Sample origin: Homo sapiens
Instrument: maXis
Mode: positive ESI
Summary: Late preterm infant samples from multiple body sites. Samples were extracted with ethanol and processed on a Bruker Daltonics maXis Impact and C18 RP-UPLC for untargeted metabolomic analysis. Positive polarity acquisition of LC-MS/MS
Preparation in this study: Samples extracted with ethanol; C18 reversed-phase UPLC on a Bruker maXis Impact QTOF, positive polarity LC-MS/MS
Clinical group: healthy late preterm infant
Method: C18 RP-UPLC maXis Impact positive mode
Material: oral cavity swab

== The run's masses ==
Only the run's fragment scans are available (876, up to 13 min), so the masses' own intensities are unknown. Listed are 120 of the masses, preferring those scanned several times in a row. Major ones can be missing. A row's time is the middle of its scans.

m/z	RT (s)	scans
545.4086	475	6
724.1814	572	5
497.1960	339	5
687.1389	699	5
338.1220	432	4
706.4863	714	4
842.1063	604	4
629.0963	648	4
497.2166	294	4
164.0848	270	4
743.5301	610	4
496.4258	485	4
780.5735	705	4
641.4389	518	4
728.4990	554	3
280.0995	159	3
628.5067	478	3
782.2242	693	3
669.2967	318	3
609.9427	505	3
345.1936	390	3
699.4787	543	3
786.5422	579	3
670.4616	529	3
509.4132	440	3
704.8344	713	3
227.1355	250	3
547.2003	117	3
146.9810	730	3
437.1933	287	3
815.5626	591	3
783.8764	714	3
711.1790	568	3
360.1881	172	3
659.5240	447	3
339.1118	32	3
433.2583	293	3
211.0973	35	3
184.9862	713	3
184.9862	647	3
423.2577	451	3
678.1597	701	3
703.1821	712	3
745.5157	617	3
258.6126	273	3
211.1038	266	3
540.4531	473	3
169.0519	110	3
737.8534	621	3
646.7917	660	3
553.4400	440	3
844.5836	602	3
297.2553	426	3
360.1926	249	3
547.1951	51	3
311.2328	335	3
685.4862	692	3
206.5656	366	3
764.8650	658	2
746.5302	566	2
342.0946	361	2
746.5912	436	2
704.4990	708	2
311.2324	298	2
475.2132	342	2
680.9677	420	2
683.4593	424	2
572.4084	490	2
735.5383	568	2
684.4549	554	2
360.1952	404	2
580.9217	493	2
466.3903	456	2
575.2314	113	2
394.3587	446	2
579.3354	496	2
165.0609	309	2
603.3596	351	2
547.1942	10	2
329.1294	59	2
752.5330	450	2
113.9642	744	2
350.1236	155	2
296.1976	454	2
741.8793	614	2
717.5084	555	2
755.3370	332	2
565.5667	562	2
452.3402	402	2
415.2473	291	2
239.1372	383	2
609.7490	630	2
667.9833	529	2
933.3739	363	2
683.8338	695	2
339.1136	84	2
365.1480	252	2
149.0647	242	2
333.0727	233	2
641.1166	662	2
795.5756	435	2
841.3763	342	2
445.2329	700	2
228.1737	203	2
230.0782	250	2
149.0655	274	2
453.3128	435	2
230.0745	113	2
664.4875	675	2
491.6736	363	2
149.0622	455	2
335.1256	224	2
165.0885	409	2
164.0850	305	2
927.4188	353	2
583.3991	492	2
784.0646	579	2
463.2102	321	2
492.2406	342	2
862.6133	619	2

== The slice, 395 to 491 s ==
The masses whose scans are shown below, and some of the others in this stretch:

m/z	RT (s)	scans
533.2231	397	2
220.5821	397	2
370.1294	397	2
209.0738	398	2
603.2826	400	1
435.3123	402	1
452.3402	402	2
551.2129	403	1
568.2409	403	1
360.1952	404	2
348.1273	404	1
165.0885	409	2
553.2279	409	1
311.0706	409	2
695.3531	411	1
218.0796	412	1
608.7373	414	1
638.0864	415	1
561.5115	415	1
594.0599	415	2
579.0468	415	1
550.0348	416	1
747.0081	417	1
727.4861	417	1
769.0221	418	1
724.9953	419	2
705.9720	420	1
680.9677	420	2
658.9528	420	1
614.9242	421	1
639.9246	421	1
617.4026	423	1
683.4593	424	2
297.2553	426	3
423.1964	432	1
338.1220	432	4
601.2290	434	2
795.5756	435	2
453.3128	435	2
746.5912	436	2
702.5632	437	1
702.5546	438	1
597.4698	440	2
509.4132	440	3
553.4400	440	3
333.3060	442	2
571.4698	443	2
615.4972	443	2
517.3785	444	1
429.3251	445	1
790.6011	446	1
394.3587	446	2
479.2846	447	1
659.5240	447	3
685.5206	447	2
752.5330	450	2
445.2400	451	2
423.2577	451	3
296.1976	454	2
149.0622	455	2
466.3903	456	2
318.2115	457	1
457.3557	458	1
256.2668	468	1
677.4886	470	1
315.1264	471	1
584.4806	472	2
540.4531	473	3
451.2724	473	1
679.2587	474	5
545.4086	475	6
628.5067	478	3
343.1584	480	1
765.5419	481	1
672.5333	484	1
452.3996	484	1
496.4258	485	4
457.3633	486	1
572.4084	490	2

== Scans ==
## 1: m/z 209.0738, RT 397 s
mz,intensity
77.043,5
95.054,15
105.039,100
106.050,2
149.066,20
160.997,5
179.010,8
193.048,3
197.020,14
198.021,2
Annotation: The ion at 105.039 would be the monomer if this is a proton-bound dimer. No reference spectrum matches. Formula candidates: C10H13N2OS+ 0.10.

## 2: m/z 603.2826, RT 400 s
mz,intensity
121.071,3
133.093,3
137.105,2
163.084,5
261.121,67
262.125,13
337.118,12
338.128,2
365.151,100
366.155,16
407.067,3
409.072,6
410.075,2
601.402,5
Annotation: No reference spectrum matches. Formula: undetermined.

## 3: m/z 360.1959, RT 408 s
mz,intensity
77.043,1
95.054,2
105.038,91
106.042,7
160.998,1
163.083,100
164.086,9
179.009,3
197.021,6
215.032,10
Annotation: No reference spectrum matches. Formula candidates: C16H30N3O4S+ 0.11.

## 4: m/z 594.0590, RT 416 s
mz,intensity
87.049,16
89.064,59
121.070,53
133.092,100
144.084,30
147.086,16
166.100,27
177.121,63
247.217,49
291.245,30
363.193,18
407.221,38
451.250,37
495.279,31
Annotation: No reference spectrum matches. Formula candidates: C28H15F3N3O7S+ 0.15.

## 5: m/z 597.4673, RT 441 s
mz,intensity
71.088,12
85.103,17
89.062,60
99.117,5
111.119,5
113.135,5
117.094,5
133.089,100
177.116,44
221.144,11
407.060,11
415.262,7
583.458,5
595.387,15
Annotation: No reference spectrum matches. Formula: undetermined. By mass alone: 111.119 C8H15+, 99.117 C7H15+, 89.062 C4H9O2+, 85.103 C6H13+.

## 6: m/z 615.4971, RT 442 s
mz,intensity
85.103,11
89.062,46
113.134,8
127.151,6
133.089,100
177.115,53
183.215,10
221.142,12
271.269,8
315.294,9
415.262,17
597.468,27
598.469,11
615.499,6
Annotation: Ion formula probably C37H68NaO5+. This spectrum alone may not be enough to confirm it. Some main peaks are unassigned, so the spectrum may be mixed.

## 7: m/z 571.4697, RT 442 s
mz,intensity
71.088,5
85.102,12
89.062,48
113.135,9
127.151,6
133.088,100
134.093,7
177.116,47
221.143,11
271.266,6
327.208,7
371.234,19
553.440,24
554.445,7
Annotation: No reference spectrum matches. Formula: undetermined. By mass alone: 89.062 C4H9O2+, 85.102 C6H13+.

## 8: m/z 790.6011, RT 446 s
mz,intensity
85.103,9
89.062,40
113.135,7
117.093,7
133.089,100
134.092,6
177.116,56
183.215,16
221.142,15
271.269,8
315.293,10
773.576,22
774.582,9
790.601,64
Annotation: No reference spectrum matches. Formula: undetermined. Neutral losses: NH3 to 773.576. By mass alone: 113.135 C8H17+, 89.062 C4H9O2+, 85.103 C6H13+.

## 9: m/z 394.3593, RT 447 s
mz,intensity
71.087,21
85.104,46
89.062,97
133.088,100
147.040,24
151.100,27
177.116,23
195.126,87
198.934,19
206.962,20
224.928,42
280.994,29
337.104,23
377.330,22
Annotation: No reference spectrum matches. Formula: undetermined. Neutral losses: NH3 to 377.330. By mass alone: 71.087 C5H11+.

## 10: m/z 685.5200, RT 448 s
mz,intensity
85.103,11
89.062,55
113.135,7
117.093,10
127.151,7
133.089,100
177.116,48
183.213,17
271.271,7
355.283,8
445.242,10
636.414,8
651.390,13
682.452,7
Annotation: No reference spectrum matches. Formula: undetermined. By mass alone: 117.093 C6H13O2+, 85.103 C6H13+.

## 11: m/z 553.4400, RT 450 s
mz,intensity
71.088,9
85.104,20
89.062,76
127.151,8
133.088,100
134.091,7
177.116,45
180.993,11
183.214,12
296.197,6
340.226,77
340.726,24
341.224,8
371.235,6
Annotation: Ion formula probably C28H61N2O8+. This ion alone may not settle the call. Some main peaks are unassigned, so the spectrum may be mixed.

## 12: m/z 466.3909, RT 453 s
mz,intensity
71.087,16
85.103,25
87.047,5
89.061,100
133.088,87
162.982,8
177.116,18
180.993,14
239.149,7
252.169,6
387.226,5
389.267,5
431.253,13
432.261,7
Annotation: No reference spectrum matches. Formula: undetermined. By mass alone: 89.061 C4H9O2+, 71.087 C5H11+.

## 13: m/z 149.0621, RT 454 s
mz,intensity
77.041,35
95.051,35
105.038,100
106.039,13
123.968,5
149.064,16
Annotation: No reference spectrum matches. Formula candidates: C6H13O2S+ 0.23. By mass alone: 95.051 C6H7O+.

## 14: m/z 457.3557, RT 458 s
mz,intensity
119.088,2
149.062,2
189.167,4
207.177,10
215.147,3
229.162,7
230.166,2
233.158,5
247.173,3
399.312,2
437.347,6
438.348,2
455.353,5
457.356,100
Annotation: Ion formula probably C24H50NaO6+. This ion alone may not settle the call.

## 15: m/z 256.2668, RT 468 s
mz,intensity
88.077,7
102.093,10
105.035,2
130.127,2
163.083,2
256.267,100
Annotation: Ion C16H34NO+, likely [M+H]+ of C16H33NO; structure open. A better scan would help confirm this.
Candidates for C16H33NO [M+H]+, with the chance of each:
- Palmitamide, CCCCCCCCCCCCCCCC(N)=O: 30%
- something else: 70%
Peaks:
- 88.077 C4H10NO+ loss of C12H24
- 102.093 C5H12NO+ loss of C11H22
- 256.267 precursor

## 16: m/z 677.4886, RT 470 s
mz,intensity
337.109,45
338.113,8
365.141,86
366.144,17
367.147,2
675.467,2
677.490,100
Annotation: Ion formula probably C34H70NaO11+. This ion alone may not settle the call.

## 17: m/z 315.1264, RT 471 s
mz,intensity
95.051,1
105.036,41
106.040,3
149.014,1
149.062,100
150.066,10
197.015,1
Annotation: Ion formula probably C18H19O5+. Some main peaks are unassigned, so the spectrum may be mixed.

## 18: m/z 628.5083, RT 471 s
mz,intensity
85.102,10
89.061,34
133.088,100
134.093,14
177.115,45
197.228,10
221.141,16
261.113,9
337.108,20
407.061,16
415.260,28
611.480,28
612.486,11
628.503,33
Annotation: Ion formula probably C32H70NO10+. A better scan would help confirm this.
Peaks:
- 85.102 C6H13+
- 89.061 C4H9O2+
- 197.228 C14H29+
- 221.141 C10H21O5+
- 611.480 C32H67O10+ loss of NH3
- 628.503 precursor

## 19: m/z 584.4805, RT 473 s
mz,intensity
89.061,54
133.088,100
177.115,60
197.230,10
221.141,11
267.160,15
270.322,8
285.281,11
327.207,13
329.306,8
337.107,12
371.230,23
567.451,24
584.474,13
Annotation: Ion formula probably C30H66NO9+. A better scan would help confirm this.
Peaks:
- 89.061 C4H9O2+
- 133.088 C6H13O3+
- 267.160 C15H23O4+
- 285.281 C18H37O2+
- 371.230 C16H35O9+
- 567.451 C30H63O9+ loss of NH3
- 584.474 precursor

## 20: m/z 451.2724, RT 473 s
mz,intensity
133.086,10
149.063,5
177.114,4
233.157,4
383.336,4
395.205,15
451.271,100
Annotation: Ion C23H40NaO7+, likely [M+Na]+ of C23H40O7; structure open. This ion alone may not settle the call.
Peaks:
- 133.086 C6H13O3+
- 177.114 C8H17O4+
- 395.205 C19H32NaO7+ loss of C4H8
- 451.271 precursor

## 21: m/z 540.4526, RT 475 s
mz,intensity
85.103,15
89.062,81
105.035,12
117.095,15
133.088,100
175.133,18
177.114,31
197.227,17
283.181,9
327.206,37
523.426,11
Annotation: [M+NH4]+ of C28H58O8; a weak lead is CCCCCCCCCCCCCCOCCOCCOCCOCCOCCOCCOCCO or something close to it. A better scan would help confirm this.
Peaks:
- 85.103 C6H13+
- 105.035 C7H5O+
- 175.133 C9H19O3+
- 197.227 C14H29+
- 327.206 C14H31O8+
- 523.426 C28H59O8+ loss of NH3

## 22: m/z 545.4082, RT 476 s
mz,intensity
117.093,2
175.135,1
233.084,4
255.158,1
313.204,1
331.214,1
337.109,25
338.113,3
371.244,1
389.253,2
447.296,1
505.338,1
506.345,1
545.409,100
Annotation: Elutes with scan 21, and together they fit one molecule, C28H58O8, as [M+NH4]+ there and [M+Na]+ here. So this ion is probably C28H58NaO8+.

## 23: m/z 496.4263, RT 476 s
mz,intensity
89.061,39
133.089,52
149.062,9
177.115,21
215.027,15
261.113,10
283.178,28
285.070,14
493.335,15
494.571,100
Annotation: Ion formula probably C26H58NO7+. A better scan would help confirm this.

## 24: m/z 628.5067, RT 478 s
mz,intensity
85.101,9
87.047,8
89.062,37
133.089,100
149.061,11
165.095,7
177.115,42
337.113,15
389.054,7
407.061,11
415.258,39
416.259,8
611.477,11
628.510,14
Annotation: Ion formula probably C32H70NO10+. A better scan would help confirm this.
Peaks:
- 85.101 C6H13+
- 149.061 C9H9O2+
- 415.258 C18H39O10+
- 611.477 C32H67O10+ loss of NH3

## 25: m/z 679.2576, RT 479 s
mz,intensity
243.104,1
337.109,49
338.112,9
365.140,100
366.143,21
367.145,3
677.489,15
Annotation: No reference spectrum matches. Formula candidates: C33H43O15+ 0.26; C31H44NaO15+ 0.09.

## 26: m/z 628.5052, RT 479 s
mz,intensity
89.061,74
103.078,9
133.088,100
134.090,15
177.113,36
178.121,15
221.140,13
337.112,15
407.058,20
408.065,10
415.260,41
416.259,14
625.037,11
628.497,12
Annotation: Ion C32H70NO10+, likely [M+NH4]+ of C32H66O10; structure open. A better scan would help confirm this.
Candidates for C32H66O10 [M+NH4]+, with the chance of each:
- CCCCCCCCCCCCCCOCCOCCOCCOCCOCCOCCOCCOCCOCCO: 35%
- CCCCCCCCOCCOCCOCCOCCOCCOCCOCCOCCOCCOCCCCCC: 4%
- CCCCCCCOCCOCCOCCOCCOCCOCCOCCOCCOCCOCCCCCCC: 4%
- something else: 57%
Peaks:
- 89.061 C4H9O2+
- 133.088 C6H13O3+
- 177.113 C8H17O4+
- 221.140 C10H21O5+
- 628.497 precursor

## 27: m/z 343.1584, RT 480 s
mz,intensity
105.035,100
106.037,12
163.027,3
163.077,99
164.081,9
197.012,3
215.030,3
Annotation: Tentatively Di(propylene glycol) dibenzoate, CC(COCC(C)OC(=O)c1ccccc1)OC(=O)c1ccccc1 (C20H22O5, [M+H]+). Class: Benzene and substituted derivatives.
Candidates for C20H22O5 [M+H]+, with the chance of each:
- Di(propylene glycol) dibenzoate, CC(COCC(C)OC(=O)c1ccccc1)OC(=O)c1ccccc1: 61%
- 2-(2-benzoyloxypropoxy)propyl benzoate, CC(COC(=O)c1ccccc1)OCC(C)OC(=O)c1ccccc1: 11%
- 3-(3-benzoyloxypropoxy)propyl benzoate, O=C(OCCCOCCCOC(=O)c1ccccc1)c1ccccc1: 10%
- 2-(1-benzoyloxypropan-2-yloxy)propyl benzoate, CC(COC(=O)c1ccccc1)OC(C)COC(=O)c1ccccc1: 9%
- something else: 9%
Peaks:
- 105.035 C7H5O+
- 163.077 C10H11O2+ loss of C10H12O3

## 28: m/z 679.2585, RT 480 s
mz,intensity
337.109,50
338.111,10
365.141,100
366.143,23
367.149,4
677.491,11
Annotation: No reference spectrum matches. Formula candidates: C33H43O15+ 0.30.

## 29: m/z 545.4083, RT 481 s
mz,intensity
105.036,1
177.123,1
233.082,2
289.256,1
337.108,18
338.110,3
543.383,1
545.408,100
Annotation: Comes out with scan 21, and the two masses fit one molecule, C28H58O8, as [M+NH4]+ there and [M+Na]+ here. That would make the ion C28H58NaO8+.

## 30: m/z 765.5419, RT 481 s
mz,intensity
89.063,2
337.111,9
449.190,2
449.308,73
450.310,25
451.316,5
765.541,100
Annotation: Ion formula probably C42H79NaO8P+. This ion alone may not settle the call.

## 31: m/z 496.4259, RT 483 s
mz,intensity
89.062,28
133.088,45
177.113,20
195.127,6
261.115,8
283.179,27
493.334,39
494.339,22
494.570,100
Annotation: Ion formula probably C26H58NO7+. A better scan would help confirm this. Some main peaks are unassigned, so the spectrum may be mixed.

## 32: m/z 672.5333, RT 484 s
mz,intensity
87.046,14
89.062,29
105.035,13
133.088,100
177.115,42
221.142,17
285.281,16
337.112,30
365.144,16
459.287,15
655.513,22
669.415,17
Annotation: Ion formula probably C34H74NO11+. A better scan would help confirm this.
Peaks:
- 87.046 C4H7O2+
- 105.035 C7H5O+
- 285.281 C18H37O2+

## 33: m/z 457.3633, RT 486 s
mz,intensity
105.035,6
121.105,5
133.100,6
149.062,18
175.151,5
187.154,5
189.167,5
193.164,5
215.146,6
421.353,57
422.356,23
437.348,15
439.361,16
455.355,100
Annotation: Ion formula probably C30H47O3+. The selected precursor is its M+2 isotope peak.

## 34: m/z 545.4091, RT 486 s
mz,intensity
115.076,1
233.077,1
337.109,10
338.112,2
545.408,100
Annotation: Appears at about the same time as scan 21, and together they fit one molecule, C28H58O8, as [M+NH4]+ there and [M+Na]+ here. So this ion is probably C28H58NaO8+.

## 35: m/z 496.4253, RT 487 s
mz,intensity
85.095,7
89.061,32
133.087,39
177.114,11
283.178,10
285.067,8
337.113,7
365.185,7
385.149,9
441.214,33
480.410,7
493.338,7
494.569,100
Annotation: Ion formula probably C26H58NO7+. A better scan would help confirm this. Some main peaks are unassigned, so the spectrum may be mixed.

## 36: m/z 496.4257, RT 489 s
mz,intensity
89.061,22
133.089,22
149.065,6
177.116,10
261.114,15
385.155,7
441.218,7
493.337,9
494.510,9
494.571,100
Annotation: Ion formula probably C26H58NO7+. A better scan would help confirm this.

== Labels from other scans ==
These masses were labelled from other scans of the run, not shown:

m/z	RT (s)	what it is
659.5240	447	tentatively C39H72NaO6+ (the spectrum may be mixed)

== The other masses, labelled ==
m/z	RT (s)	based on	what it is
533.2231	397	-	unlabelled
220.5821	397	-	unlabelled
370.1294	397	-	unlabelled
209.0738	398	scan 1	unlabelled
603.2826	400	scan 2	unlabelled
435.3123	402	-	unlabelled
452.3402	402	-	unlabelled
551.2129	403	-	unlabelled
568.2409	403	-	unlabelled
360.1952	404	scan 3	unlabelled
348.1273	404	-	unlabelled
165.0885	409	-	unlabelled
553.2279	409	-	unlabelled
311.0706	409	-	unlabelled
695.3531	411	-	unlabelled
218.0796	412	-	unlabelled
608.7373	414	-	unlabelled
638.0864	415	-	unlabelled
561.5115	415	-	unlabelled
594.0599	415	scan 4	unlabelled
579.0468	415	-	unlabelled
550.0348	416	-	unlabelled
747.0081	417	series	likely an ethoxylated polymer, one of a series with steps of C2H4O
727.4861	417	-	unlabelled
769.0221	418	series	likely an ethoxylated polymer, one of a series with steps of C2H4O
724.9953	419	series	likely an ethoxylated polymer, one of a series with steps of C2H4O
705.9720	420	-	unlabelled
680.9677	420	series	likely an ethoxylated polymer, one of a series with steps of C2H4O
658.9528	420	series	likely an ethoxylated polymer, one of a series with steps of C2H4O
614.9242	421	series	likely an ethoxylated polymer, one of a series with steps of C2H4O
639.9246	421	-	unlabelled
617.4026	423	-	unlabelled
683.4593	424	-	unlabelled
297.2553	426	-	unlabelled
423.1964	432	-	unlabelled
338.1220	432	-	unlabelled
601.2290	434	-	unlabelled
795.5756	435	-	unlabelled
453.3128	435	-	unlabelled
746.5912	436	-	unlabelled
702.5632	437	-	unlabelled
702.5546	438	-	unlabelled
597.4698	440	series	likely an ethoxylated polymer, one of a series with steps of C2H4O
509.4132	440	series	likely an ethoxylated polymer, one of a series with steps of C2H4O
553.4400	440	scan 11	tentatively C28H61N2O8+ (the spectrum may be mixed)
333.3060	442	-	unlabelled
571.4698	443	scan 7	unlabelled
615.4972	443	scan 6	tentatively C37H68NaO5+ (the spectrum may be mixed)
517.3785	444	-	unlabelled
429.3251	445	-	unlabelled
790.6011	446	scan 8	unlabelled
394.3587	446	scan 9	unlabelled
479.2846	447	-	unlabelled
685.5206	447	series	likely an ethoxylated polymer, one of a series with steps of C2H4O
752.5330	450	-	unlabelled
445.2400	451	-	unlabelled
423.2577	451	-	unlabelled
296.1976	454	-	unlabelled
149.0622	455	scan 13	unlabelled
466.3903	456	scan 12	unlabelled
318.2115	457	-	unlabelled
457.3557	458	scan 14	tentatively C24H50NaO6+
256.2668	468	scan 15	probably C16H33NO [M+H]+
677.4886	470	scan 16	tentatively C34H70NaO11+
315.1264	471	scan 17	tentatively C18H19O5+ (the spectrum may be mixed)
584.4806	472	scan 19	tentatively C30H66NO9+, in a PEG-type series, so probably a contaminant
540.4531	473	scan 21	tentatively CCCCCCCCCCCCCCOCCOCCOCCOCCOCCOCCOCCO or an isomer, C28H58O8 [M+NH4]+, usually a lab contaminant
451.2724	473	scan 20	probably C23H40O7 [M+Na]+
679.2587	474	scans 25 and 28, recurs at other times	unlabelled (perhaps background, or a peak's tail)
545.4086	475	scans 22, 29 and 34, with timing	probably [M+Na]+ of the molecule that gives 540.4531 (tentatively CCCCCCCCCCCCCCOCCOCCOCCOCCOCCOCCOCCO or an isomer), usually a lab contaminant
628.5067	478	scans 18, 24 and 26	probably C32H66O10 [M+NH4]+, in a PEG-type series, so probably a contaminant
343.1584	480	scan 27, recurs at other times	tentatively Di(propylene glycol) dibenzoate, C20H22O5 [M+H]+, usually a lab contaminant (perhaps background, or a peak's tail)
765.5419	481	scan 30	tentatively C42H79NaO8P+
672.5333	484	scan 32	tentatively C34H74NO11+, in a PEG-type series, so probably a contaminant
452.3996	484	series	likely an ethoxylated polymer, one of a series with steps of C2H4O
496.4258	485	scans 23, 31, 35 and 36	tentatively C26H58NO7+, in a PEG-type series, so probably a contaminant
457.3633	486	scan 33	perhaps an isotope peak of C30H47O3+
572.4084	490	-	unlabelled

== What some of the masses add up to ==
- At 473 s, 2 masses probably come from one molecule, tentatively CCCCCCCCCCCCCCOCCOCCOCCOCCOCCOCCOCCO or an isomer (C28H58O8), usually a lab contaminant: 540.4531 [M+NH4]+ and 545.4086 [M+Na]+.